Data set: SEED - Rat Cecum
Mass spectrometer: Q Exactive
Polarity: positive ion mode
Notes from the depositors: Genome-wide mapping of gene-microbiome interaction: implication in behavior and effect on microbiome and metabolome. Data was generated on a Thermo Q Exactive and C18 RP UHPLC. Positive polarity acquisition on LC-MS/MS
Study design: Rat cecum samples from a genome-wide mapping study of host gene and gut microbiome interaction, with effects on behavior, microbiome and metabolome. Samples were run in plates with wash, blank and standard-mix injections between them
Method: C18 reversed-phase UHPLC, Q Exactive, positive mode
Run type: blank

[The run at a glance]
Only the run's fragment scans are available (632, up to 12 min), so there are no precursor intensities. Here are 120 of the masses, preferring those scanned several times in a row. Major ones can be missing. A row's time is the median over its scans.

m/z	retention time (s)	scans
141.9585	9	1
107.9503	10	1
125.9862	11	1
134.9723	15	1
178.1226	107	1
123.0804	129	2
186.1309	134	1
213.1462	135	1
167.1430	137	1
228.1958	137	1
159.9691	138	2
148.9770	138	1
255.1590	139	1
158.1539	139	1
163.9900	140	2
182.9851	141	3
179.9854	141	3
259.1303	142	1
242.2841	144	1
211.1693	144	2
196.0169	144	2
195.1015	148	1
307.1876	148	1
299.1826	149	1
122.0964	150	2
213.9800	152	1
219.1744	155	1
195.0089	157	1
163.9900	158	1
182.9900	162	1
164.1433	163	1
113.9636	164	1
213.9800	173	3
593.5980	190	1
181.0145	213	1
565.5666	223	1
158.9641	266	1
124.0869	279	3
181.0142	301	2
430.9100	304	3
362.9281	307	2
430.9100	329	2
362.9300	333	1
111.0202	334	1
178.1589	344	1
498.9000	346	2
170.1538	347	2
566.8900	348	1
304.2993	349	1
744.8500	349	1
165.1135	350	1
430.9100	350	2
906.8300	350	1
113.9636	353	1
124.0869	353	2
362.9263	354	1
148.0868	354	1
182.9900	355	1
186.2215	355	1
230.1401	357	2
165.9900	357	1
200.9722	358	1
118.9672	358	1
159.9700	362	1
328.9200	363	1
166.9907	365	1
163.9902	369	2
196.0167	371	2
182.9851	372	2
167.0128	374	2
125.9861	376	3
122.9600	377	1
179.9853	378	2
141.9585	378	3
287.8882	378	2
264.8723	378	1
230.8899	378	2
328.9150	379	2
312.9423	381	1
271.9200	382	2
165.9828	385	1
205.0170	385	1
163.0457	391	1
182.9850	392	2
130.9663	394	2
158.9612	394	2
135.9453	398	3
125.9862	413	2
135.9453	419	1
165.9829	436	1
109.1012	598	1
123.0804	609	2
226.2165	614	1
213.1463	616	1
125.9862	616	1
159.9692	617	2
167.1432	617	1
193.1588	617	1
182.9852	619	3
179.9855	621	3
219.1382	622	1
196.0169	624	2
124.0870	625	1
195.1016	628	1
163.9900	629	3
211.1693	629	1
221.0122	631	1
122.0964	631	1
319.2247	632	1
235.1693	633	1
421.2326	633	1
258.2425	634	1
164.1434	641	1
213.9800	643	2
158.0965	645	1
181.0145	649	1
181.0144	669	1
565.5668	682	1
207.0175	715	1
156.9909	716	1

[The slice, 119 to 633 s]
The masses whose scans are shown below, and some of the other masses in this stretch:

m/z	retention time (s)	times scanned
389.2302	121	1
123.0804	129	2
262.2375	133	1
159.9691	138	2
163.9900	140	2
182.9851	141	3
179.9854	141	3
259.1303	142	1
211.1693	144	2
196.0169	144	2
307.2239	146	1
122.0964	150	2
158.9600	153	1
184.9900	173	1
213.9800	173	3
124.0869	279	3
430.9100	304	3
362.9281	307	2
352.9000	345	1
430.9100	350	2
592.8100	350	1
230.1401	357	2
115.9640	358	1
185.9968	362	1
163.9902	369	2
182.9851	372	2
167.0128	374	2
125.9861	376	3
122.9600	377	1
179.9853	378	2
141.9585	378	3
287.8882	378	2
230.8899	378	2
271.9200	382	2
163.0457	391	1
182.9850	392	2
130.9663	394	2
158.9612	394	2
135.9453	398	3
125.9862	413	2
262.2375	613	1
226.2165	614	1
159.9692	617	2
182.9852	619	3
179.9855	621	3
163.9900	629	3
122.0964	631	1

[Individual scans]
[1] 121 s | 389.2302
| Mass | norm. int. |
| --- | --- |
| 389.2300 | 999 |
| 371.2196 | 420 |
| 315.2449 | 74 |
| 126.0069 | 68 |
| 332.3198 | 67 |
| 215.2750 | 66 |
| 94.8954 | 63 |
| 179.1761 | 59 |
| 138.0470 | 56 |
Likely formula C21H34O5 ([M+Na]+, ion C21H34NaO5+).
Chance of each structure for C21H34O5 [M+Na]+:
- Arbaprostil, CCCCCC(C)(O)C=CC1C(O)CC(=O)C1CC=CCCCC(=O)O (38%)
- none of these (62%)
Fragment ions:
- 138.0470 C11H6+•
- 371.2196 C21H32NaO4+ loss of H2O
- 389.2300 C21H34NaO5+ precursor

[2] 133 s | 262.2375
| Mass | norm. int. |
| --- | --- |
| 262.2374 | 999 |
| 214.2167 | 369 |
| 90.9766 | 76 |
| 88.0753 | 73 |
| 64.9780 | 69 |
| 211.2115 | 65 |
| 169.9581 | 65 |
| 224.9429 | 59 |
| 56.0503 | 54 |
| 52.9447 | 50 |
Best ion formula, uncertain: C14H32NO3+.
Chance of each structure for C14H28O3 [M+NH4]+:
- methyl 13-hydroxytridecanoate, COC(=O)CCCCCCCCCCCCO (12%)
- none of these (88%)
Fragment ions:
- 56.0503 C3H6N+
- 88.0753 C4H10NO+
- 214.2167 C13H28NO+ loss of CH4O2
- 262.2374 C14H32NO3+ precursor

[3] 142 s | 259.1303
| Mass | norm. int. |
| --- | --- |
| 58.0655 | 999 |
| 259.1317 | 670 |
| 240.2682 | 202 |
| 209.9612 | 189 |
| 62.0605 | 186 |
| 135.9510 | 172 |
Best ion formula, uncertain: C14H20NaO3+. This ion alone may not settle the call.

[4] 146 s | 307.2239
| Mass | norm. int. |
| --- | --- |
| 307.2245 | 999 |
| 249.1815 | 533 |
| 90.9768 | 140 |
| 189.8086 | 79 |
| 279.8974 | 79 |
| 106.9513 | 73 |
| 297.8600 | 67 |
Best ion formula, uncertain: C17H32NaO3+.
Chance of each structure for C17H32O3 [M+Na]+:
- 2-tetradecyloxirane-2-carboxylic acid, CCCCCCCCCCCCCCC1(C(=O)O)CO1 (21%)
- none of these (79%)
Fragment ions:
- 249.1815 C14H26NaO2+ loss of C3H6O
- 307.2245 C17H32NaO3+ precursor

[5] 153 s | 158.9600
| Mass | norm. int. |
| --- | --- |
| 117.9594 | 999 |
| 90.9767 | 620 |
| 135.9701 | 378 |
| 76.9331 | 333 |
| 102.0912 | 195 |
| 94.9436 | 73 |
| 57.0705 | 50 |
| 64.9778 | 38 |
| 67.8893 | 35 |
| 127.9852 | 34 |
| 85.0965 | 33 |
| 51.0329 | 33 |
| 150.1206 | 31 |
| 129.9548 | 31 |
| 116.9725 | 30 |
Reads as inorganic or metal-containing ion.

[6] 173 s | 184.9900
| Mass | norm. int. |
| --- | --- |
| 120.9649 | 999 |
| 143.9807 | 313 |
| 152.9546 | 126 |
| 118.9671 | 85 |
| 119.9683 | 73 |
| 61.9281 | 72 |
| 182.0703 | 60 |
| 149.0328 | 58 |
Reads as inorganic or metal-containing ion.

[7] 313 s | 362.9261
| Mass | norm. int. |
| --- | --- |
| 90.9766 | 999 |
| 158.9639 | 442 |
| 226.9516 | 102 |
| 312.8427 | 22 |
Reads as salt cluster ion.

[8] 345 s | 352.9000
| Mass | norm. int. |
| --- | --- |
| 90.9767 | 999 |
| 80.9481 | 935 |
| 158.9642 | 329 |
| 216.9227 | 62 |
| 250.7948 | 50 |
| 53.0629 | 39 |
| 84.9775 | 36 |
Reads as inorganic or metal-containing ion.

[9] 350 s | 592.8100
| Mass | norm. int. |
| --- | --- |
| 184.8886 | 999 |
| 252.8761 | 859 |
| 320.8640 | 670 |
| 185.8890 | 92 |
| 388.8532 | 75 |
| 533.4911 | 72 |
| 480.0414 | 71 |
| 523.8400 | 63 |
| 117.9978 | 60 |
Reads as inorganic or metal-containing ion.

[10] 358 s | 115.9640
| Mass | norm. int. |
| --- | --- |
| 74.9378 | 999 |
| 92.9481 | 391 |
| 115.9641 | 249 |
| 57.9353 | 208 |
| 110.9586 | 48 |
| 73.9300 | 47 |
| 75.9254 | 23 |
Reads as inorganic or metal-containing ion.

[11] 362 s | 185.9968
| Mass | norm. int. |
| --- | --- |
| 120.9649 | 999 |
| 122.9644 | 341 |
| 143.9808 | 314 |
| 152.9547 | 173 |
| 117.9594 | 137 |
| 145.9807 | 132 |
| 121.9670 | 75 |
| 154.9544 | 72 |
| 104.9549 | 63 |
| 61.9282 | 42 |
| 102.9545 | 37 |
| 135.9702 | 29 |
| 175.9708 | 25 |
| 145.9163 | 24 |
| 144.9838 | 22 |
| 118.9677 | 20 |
Reads as inorganic or metal-containing ion.

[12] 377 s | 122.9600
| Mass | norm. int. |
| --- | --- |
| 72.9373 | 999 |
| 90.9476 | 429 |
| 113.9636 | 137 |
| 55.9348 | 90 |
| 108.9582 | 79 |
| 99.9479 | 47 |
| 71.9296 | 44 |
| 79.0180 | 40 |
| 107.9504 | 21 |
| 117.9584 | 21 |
Reads as inorganic or metal-containing ion.

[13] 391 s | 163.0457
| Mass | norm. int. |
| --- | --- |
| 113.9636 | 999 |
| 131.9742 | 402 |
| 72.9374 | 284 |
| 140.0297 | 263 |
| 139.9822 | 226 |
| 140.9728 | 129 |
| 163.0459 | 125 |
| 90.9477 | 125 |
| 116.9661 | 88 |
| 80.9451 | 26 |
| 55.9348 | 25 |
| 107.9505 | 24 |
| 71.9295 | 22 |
Reads as inorganic or metal-containing ion.

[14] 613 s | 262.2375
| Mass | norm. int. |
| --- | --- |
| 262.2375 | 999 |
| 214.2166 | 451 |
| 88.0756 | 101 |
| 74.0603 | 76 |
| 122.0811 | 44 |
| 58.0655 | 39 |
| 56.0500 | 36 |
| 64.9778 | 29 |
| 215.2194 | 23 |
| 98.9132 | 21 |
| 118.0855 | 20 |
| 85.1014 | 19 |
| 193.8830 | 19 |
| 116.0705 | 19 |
[M+H]+ of C14H31NO3; a weak lead is N,N-bis(2-hydroxyethyl)decan-1-amine oxide, CCCCCCCCCC[N+]([O-])(CCO)CCO or something close to it.
Chance of each structure for C14H31NO3 [M+H]+:
- N,N-bis(2-hydroxyethyl)decan-1-amine oxide, CCCCCCCCCC[N+]([O-])(CCO)CCO (42%)
- none of these (58%)
Fragment ions:
- 56.0500 C3H6N+
- 58.0655 C3H8N+
- 74.0603 C3H8NO+
- 85.1014 C6H13+
- 88.0756 C4H10NO+
- 116.0705 C5H10NO2+
- 118.0855 C5H12NO2+
- 122.0811 C4H12NO3+
- 214.2166 C13H28NO+ loss of CH4O2
- 262.2375 C14H32NO3+ precursor

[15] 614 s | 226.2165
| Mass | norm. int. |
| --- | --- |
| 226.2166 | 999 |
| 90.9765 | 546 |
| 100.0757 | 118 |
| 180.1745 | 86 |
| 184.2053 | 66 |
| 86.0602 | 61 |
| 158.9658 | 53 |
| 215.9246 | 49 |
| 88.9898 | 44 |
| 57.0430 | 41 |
Best ion formula, uncertain: C14H28NO+. This spectrum alone may not be enough to confirm it.

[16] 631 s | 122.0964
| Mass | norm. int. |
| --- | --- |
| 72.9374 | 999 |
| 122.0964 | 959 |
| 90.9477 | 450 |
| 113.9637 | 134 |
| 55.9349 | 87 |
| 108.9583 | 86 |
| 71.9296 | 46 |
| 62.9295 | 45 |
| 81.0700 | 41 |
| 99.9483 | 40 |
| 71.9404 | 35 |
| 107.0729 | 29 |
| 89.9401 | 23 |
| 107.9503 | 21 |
Best ion formula, uncertain: C8H12N+. Much of the strong signal is not assigned to this ion.

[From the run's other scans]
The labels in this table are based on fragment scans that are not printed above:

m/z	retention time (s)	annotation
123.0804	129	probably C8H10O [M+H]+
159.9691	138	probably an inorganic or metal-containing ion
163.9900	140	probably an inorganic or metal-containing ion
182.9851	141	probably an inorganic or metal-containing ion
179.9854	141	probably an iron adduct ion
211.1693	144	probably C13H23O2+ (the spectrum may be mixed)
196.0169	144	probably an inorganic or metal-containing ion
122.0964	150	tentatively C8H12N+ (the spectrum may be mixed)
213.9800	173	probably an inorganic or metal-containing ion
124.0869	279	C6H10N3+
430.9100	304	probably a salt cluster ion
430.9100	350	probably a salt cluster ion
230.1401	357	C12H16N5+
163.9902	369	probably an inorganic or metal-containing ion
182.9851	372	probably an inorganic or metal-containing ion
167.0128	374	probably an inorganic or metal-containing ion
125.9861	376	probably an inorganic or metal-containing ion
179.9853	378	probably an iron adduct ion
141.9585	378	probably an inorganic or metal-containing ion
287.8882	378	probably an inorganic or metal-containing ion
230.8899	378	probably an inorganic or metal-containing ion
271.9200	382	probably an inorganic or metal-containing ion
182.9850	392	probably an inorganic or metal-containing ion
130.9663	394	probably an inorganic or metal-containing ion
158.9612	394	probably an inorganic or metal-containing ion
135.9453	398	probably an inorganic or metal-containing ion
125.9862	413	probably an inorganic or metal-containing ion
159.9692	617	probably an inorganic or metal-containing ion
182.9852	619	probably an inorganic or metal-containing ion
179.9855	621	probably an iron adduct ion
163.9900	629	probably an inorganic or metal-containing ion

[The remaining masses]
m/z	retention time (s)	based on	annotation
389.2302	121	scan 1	probably C21H34O5 [M+Na]+
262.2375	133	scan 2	tentatively C14H32NO3+
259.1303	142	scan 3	tentatively C14H20NaO3+
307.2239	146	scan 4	tentatively C17H32NaO3+
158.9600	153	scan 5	probably an inorganic or metal-containing ion
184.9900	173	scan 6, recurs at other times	probably an inorganic or metal-containing ion (perhaps background, or a peak's tail)
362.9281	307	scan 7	probably a salt cluster ion
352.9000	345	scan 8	probably an inorganic or metal-containing ion
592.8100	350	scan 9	probably an inorganic or metal-containing ion
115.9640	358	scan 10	probably an inorganic or metal-containing ion
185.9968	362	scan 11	probably an inorganic or metal-containing ion
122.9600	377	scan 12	probably an inorganic or metal-containing ion
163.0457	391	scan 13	probably an inorganic or metal-containing ion
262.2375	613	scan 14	tentatively N,N-bis(2-hydroxyethyl)decan-1-amine oxide or an isomer, C14H31NO3 [M+H]+, usually a lab contaminant
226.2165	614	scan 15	tentatively C14H28NO+
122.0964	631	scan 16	tentatively C8H12N+ (the spectrum may be mixed)